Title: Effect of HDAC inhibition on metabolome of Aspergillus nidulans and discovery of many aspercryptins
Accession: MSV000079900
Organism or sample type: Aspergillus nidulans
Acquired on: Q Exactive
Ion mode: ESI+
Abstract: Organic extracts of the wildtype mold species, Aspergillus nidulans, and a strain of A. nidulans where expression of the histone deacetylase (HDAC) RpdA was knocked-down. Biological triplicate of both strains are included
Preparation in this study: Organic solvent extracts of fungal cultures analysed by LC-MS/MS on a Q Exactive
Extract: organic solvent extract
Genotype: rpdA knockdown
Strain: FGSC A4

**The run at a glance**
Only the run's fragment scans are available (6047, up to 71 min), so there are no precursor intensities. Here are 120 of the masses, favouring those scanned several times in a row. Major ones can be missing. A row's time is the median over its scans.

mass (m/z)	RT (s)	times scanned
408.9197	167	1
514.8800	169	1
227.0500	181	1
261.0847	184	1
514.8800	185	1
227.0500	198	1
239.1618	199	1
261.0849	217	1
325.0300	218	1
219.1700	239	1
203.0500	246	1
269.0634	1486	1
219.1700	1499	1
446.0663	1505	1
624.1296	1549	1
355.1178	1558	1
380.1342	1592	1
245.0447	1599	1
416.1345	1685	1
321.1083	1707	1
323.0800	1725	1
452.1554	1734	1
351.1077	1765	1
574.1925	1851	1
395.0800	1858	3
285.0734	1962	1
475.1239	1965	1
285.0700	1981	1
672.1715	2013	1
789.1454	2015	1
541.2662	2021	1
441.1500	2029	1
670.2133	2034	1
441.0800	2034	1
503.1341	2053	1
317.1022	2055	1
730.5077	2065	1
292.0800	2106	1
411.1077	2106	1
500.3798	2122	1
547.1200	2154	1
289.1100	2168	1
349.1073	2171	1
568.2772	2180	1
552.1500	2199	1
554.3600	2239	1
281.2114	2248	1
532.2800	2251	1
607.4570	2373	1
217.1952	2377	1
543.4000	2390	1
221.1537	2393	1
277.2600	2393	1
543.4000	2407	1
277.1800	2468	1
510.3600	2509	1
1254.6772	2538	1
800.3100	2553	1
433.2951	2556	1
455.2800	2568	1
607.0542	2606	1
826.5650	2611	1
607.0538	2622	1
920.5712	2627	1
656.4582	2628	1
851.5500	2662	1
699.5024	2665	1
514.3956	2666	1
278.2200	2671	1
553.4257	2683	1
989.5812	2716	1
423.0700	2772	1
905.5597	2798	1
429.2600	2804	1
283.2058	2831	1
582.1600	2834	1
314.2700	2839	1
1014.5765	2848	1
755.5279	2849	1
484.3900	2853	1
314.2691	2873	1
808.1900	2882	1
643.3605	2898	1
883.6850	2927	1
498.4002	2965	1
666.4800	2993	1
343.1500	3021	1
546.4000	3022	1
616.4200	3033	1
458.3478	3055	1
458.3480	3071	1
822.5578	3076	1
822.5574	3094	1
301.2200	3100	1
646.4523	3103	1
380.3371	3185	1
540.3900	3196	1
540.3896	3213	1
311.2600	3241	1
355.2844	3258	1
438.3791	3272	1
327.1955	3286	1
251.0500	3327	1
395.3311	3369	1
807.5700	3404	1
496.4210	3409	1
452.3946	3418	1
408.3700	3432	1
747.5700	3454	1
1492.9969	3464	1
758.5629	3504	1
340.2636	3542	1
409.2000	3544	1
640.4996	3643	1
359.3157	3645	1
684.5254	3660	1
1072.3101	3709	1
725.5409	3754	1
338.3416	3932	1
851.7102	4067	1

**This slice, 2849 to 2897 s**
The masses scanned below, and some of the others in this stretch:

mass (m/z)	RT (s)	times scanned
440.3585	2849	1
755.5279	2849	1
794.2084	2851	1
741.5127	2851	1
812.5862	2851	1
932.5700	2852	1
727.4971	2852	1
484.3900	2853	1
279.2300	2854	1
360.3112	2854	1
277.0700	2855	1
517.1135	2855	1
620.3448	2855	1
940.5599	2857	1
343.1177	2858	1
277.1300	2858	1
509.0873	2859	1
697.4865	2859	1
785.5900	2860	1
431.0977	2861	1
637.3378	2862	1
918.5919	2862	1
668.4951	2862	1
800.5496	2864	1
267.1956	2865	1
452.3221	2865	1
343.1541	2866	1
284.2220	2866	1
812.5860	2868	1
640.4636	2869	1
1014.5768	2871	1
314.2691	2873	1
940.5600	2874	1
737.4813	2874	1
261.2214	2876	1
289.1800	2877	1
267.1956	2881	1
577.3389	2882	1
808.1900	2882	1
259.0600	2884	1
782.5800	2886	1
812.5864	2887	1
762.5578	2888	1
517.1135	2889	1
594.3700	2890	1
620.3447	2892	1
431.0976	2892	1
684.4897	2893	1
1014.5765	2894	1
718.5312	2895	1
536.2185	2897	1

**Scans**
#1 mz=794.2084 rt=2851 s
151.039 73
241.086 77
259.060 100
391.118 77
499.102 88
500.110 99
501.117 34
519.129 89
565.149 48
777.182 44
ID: Precursor loses NH3 to 777.182.

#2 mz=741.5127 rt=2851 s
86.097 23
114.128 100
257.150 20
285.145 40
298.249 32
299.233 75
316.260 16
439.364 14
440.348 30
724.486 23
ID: Best ion formula, uncertain: C37H69N6O9+. Estimated probability 0.61.
Peaks: 724.486 = C37H66N5O9+; 439.364 = C24H47N4O3+; 285.145 = C13H21N2O5+; 257.150 = C12H21N2O4+; 114.128 = C7H16N+; 86.097 = C5H12N+

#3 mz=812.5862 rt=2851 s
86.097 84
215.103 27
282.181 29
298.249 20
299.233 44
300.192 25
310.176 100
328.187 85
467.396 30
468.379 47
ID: Low-mass fragments fit 86.097 C5H12N+.

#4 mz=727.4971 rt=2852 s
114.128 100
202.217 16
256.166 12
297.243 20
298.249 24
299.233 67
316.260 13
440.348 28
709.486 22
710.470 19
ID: Best ion formula, uncertain: C36H67N6O9+. Estimated probability 0.59.
Peaks: 710.470 = C36H64N5O9+; 709.486 = C36H65N6O8+; 299.233 = C16H31N2O3+; 298.249 = C16H32N3O2+; 297.243 = C18H33O3+; 256.166 = C12H22N3O3+; 202.217 = C12H28NO+; 114.128 = C7H16N+

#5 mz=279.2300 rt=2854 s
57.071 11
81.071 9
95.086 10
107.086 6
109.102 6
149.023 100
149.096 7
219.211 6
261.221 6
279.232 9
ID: Best ion formula, uncertain: C18H31O2+. Much of the strong signal is not assigned to this ion.

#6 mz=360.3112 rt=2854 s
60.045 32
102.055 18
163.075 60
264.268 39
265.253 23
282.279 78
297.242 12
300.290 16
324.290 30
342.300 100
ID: Composition C20H42NO4+; not identified further.

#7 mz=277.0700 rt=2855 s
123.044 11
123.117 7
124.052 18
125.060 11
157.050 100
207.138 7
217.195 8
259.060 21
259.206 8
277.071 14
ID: Precursor loses H2O to 259.060. Ranked ion formulas (unconfirmed): C14H13O6+, score 0.86. Top candidate: [M+H]+ of C14H12O6. Assuming C14H13O6+: fragment formulas: 259.060 C14H11O5+, 157.050 C7H9O4+, 125.060 C7H9O2+, 123.044 C7H7O2+.

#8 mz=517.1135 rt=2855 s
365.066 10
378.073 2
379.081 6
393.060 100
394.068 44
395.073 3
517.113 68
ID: Ion C28H21O10+, likely [M+H]+ of C28H20O10; structure open.

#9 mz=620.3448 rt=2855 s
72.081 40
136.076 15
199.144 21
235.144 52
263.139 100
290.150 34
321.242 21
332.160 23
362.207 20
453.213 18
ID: Ion C34H46N5O6+, likely [M+H]+ of C34H45N5O6; structure open. Estimated probability 0.82. Class: Carboxylic acids and derivatives.
Chance of each structure for C34H45N5O6 [M+H]+: 0.12 C=CC(C)(C)Nc1ccccc1C(=O)CC1NC(=O)C(C(C)C)NC(=O)C(C(C)C)NC(=O)C(Cc2ccc(O)cc2)NC1=O (in silico); 0.88 none of these
Peaks: 453.213 = C24H29N4O5+; 321.242 = C18H31N3O2+•; 263.139 = C12H17N5O2+•; 199.144 = C10H19N2O2+; 136.076 = C8H10NO+; 72.081 = C4H10N+

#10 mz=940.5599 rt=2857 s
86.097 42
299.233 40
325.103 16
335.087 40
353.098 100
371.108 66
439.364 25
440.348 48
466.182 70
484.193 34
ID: Low-mass fragments fit 86.097 C5H12N+. Commonly read as 86.097 (leucine or isoleucine immonium), though other structures fit.

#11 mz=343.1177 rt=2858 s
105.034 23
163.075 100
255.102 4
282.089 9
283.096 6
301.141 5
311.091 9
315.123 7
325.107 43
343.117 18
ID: [M+H]+ of C19H18O6; best candidate, uncertain: 12a-HYDROXY-5-DEOXYDEHYDROMUNDUSERONE, COc1ccc2c(c1)OC1(O)COc3cc(OC)c(OC)cc3C1=C2. Estimated probability 0.50.
Chance of each structure for C19H18O6 [M+H]+: 0.50 12a-HYDROXY-5-DEOXYDEHYDROMUNDUSERONE, COc1ccc2c(c1)OC1(O)COc3cc(OC)c(OC)cc3C1=C2; 0.50 none of these
Peaks: 343.117 = C19H19O6+ (precursor); 283.096 = C17H15O4+; 163.075 = C10H11O2+; 105.034 = C7H5O+

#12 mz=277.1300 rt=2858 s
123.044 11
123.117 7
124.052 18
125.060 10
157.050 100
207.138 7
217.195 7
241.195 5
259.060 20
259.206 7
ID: [M+H]+ of C12H20O7; a weak lead is Triethyl citrate, CCOC(=O)CC(O)(CC(=O)OCC)C(=O)OCC or something close to it. Estimated probability 0.58.
Chance of each structure for C12H20O7 [M+H]+: 0.12 Triethyl citrate, CCOC(=O)CC(O)(CC(=O)OCC)C(=O)OCC; 0.88 none of these
Peaks: 157.050 = C7H9O4+; 125.060 = C7H9O2+; 124.052 = C7H8O2+•; 123.117 = C9H15+; 123.044 = C7H7O2+

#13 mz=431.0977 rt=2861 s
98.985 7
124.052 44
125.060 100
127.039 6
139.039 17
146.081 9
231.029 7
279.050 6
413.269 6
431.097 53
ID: Ion C21H19O10+, likely [M+H]+ of C21H18O10; structure open. Estimated probability 0.82.
Peaks: 431.097 = C21H19O10+ (precursor); 279.050 = C13H11O7+; 231.029 = C12H7O5+; 139.039 = C7H7O3+; 127.039 = C6H7O3+; 125.060 = C7H9O2+; 124.052 = C7H8O2+•

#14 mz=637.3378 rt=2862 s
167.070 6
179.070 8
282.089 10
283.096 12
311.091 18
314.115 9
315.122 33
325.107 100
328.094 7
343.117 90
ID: Best ion formula, uncertain: C37H49O9+.

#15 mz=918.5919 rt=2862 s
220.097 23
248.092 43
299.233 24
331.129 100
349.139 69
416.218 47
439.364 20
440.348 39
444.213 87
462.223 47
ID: No confident match or formula.

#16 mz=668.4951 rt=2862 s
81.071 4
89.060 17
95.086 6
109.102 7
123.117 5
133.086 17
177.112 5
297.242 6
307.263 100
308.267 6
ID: Ion C34H70NO11+, likely [M+NH4]+ of C34H66O11; structure open.

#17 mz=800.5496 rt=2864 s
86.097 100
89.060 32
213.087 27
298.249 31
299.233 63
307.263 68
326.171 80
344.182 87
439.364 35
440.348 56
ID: Low-mass fragments fit 89.060 C4H9O2+, 86.097 C5H12N+. Commonly read as 89.060 (polyethylene glycol unit), though other structures fit.

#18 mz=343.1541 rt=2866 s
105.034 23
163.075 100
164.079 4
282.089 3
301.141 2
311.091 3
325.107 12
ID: Likely Di(propylene glycol) dibenzoate, CC(COCC(C)OC(=O)c1ccccc1)OC(=O)c1ccccc1 or a close isomer (C20H22O5, [M+H]+). Estimated probability 0.87. Class: Benzene and substituted derivatives.
Chance of each structure for C20H22O5 [M+H]+: 0.34 Di(propylene glycol) dibenzoate, CC(COCC(C)OC(=O)c1ccccc1)OC(=O)c1ccccc1; 0.09 2-(2-benzoyloxypropoxy)propyl benzoate, CC(COC(=O)c1ccccc1)OCC(C)OC(=O)c1ccccc1; 0.08 3-(3-benzoyloxypropoxy)propyl benzoate, O=C(OCCCOCCCOC(=O)c1ccccc1)c1ccccc1; 0.08 2-(1-benzoyloxypropan-2-yloxy)propyl benzoate, CC(COC(=O)c1ccccc1)OC(C)COC(=O)c1ccccc1; 0.41 none of these
Peaks: 163.075 = C10H11O2+; 105.034 = C7H5O+

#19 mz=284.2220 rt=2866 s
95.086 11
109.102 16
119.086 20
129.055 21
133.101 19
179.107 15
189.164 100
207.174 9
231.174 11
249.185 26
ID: Ion C16H30NO3+, likely [M+NH4]+ of C16H26O3; structure open. Estimated probability 0.98.
Chance of each structure for C16H26O3 [M+NH4]+: 0.19 CC1(C)CCCC2(C)C1CC(O)C1(C)OC(=O)CC21; 0.08 CC1(C)CCCC2(C)C1CCC1(C)OC(=O)CC12O; 0.07 CC12CCC3C(C)(C)C(O)CCC3(C)C1CC(=O)O2; 0.03 CC1(C)CCC(O)C2(C)C1CCC1(C)OC(=O)CC12; 0.63 none of these
Peaks: 249.185 = C16H25O2+; 231.174 = C16H23O+; 207.174 = C14H23O+; 189.164 = C14H21+; 133.101 = C10H13+; 129.055 = C6H9O3+; 119.086 = C9H11+; 109.102 = C8H13+; 95.086 = C7H11+

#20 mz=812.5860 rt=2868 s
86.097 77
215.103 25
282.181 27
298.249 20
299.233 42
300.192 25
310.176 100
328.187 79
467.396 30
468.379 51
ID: Low-mass fragments fit 86.097 C5H12N+.

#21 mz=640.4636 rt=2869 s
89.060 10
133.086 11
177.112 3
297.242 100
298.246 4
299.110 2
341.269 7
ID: Ion C32H66NO11+, likely [M+NH4]+ of C32H62O11; structure open. Estimated probability 0.90.
Peaks: 341.269 = C20H37O4+; 297.242 = C18H33O3+; 133.086 = C6H13O3+; 89.060 = C4H9O2+

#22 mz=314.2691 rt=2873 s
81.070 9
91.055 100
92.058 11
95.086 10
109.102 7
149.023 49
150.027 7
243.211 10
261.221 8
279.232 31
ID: Best ion formula, uncertain: C18H36NO3+. The call may need more than this one scan. Estimated probability 0.52.
Peaks: 279.232 = C18H31O2+; 261.221 = C18H29O+; 243.211 = C18H27+; 109.102 = C8H13+; 95.086 = C7H11+; 91.055 = C7H7+; 81.070 = C6H9+

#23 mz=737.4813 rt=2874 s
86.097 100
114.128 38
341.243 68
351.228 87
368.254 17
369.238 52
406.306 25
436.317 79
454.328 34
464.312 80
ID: Low-mass fragments fit 114.128 C7H16N+, 86.097 C5H12N+. Commonly read as 86.097 (leucine or isoleucine immonium), though other structures fit.

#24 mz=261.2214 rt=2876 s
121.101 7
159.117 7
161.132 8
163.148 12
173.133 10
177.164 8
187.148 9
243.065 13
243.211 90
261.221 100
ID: Composition C18H29O+; not identified further. Estimated probability 1.00.
Peaks: 261.221 = C18H29O+ (precursor); 243.211 = C18H27+; 187.148 = C14H19+; 177.164 = C13H21+; 173.133 = C13H17+; 163.148 = C12H19+; 161.132 = C12H17+; 159.117 = C12H15+; 121.101 = C9H13+

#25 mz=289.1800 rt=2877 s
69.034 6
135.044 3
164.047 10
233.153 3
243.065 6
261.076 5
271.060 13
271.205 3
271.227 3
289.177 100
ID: Low-mass fragments fit 69.034 C4H5O+.

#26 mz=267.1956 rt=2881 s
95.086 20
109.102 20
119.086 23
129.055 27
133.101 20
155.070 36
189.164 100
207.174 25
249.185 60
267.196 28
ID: Composition C16H27O3+; not identified further. Estimated probability 1.00.
Peaks: 267.196 = C16H27O3+ (precursor); 249.185 = C16H25O2+; 207.174 = C14H23O+; 189.164 = C14H21+; 155.070 = C8H11O3+; 133.101 = C10H13+; 129.055 = C6H9O3+; 119.086 = C9H11+; 109.102 = C8H13+; 95.086 = C7H11+

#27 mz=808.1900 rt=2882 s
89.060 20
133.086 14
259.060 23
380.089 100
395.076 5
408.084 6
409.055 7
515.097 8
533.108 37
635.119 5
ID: Low-mass fragments fit 133.086 C6H13O3+, 89.060 C4H9O2+. Commonly read as 89.060 (polyethylene glycol unit), though other structures fit.

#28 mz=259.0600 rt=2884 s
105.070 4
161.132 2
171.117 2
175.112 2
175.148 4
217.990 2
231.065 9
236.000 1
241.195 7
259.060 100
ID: Precursor loses CO to 231.065. Low-mass fragments fit 105.070 C8H9+.

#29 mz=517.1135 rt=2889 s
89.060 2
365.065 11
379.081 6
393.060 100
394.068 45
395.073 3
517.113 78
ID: Ion C28H21O10+, likely [M+H]+ of C28H20O10; structure open.

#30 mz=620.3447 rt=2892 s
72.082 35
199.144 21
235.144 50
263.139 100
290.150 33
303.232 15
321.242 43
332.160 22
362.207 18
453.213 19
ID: Ion C34H46N5O6+, likely [M+H]+ of C34H45N5O6; structure open. Estimated probability 0.81.
Chance of each structure for C34H45N5O6 [M+H]+: 0.12 C=CC(C)(C)Nc1ccccc1C(=O)CC1NC(=O)C(C(C)C)NC(=O)C(C(C)C)NC(=O)C(Cc2ccc(O)cc2)NC1=O (in silico); 0.88 none of these
Peaks: 453.213 = C24H29N4O5+; 362.207 = C19H28N3O4+; 321.242 = C18H31N3O2+•; 303.232 = C20H31O2+; 263.139 = C14H19N2O3+; 235.144 = C13H19N2O2+; 199.144 = C10H19N2O2+; 72.082 = C4H10N+

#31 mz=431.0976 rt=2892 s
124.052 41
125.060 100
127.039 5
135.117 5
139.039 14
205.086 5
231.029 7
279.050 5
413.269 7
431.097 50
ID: Best ion formula, uncertain: C21H19O10+. Estimated probability 0.82.
Peaks: 431.097 = C21H19O10+ (precursor); 279.050 = C13H11O7+; 231.029 = C12H7O5+; 205.086 = C12H13O3+; 139.039 = C7H7O3+; 127.039 = C6H7O3+; 125.060 = C7H9O2+; 124.052 = C7H8O2+•

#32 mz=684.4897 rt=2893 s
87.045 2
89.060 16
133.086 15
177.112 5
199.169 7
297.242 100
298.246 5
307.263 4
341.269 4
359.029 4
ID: Ion C34H70NO12+, likely [M+NH4]+ of C34H66O12; structure open. Estimated probability 0.85.
Peaks: 341.269 = C20H37O4+; 297.242 = C18H33O3+; 199.169 = C12H23O2+; 177.112 = C8H17O4+; 133.086 = C6H13O3+; 89.060 = C4H9O2+

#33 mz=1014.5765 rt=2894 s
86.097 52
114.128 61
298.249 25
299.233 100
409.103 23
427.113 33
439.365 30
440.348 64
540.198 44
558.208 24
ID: Low-mass fragments fit 114.128 C7H16N+, 86.097 C5H12N+. Commonly read as 86.097 (leucine or isoleucine immonium), though other structures fit.

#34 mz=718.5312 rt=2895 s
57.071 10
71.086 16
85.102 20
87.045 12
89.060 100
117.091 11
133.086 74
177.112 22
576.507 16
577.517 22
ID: Ion C35H76NO13+, likely [M+NH4]+ of C35H72O13; structure open. Estimated probability 0.98. Class: Organooxygen compounds.
Chance of each structure for C35H72O13 [M+NH4]+: 0.48 CCCCCCCCCCCOCCOCCOCCOCCOCCOCCOCCOCCOCCOCCOCCOCCO; 0.52 none of these
Peaks: 177.112 = C8H17O4+; 133.086 = C6H13O3+; 117.091 = C6H13O2+; 89.060 = C4H9O2+; 87.045 = C4H7O2+; 85.102 = C6H13+; 71.086 = C5H11+; 57.071 = C4H9+

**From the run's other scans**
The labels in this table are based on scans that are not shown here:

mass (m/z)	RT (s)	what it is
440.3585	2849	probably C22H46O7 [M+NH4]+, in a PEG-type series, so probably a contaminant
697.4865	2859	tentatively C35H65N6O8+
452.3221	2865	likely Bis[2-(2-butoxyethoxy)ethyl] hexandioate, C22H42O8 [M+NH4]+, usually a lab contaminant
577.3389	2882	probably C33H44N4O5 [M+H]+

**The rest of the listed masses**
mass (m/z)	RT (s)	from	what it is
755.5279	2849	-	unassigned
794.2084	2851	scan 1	unassigned
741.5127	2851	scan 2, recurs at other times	tentatively C37H69N6O9+ (perhaps background, or a peak's tail)
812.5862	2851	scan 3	unassigned
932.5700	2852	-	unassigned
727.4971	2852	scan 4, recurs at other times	tentatively C36H67N6O9+ (perhaps background, or a peak's tail)
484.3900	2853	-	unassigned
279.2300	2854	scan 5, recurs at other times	tentatively C18H31O2+ (the spectrum may be mixed) (perhaps background, or a peak's tail)
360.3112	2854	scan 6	probably C20H42NO4+
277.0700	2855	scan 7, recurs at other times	unassigned (perhaps background, or a peak's tail)
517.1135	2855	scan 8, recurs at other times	probably C28H20O10 [M+H]+ (perhaps background, or a peak's tail)
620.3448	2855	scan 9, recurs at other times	probably C34H45N5O6 [M+H]+ (perhaps background, or a peak's tail)
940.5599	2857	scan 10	unassigned
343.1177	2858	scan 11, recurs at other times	tentatively 12a-HYDROXY-5-DEOXYDEHYDROMUNDUSERONE, C19H18O6 [M+H]+ (perhaps background, or a peak's tail)
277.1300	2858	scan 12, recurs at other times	tentatively Triethyl citrate or an isomer, C12H20O7 [M+H]+, usually a lab contaminant (perhaps background, or a peak's tail)
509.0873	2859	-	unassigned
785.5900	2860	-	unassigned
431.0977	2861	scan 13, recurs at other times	probably C21H18O10 [M+H]+ (perhaps background, or a peak's tail)
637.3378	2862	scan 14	tentatively C37H49O9+
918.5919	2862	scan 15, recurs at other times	unassigned (perhaps background, or a peak's tail)
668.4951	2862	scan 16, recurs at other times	probably C34H66O11 [M+NH4]+ (perhaps background, or a peak's tail)
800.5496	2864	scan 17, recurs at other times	unassigned (perhaps background, or a peak's tail)
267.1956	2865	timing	probably [M+H]+ of the molecule that gives 284.2220 (C16H26O3)
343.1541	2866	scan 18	likely Di(propylene glycol) dibenzoate or an isomer, C20H22O5 [M+H]+, usually a lab contaminant
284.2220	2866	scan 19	probably C16H26O3 [M+NH4]+
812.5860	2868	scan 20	unassigned
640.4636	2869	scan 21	probably C32H62O11 [M+NH4]+
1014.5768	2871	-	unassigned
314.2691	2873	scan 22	tentatively C18H36NO3+
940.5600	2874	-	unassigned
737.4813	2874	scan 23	unassigned
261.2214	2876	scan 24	C18H29O+
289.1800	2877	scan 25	unassigned
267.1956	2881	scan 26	C16H27O3+
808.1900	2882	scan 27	unassigned
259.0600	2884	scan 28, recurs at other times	unassigned (perhaps background, or a peak's tail)
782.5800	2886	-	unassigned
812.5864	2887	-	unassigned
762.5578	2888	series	likely an ethoxylated polymer, one of a series 44.026 Da apart in neutral mass
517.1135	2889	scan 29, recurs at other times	probably C28H20O10 [M+H]+ (perhaps background, or a peak's tail)
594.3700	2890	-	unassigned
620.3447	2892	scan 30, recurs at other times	probably C34H45N5O6 [M+H]+ (perhaps background, or a peak's tail)
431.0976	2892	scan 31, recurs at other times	tentatively C21H19O10+ (perhaps background, or a peak's tail)
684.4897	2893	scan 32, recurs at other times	probably C34H66O12 [M+NH4]+ (perhaps background, or a peak's tail)
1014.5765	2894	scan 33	unassigned
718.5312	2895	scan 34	probably C35H72O13 [M+NH4]+, in a PEG-type series, so probably a contaminant
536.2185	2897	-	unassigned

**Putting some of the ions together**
- At 2866 s, 2 masses probably come from one molecule, C16H26O3: 284.2220 [M+NH4]+ and 267.1956 [M+H]+.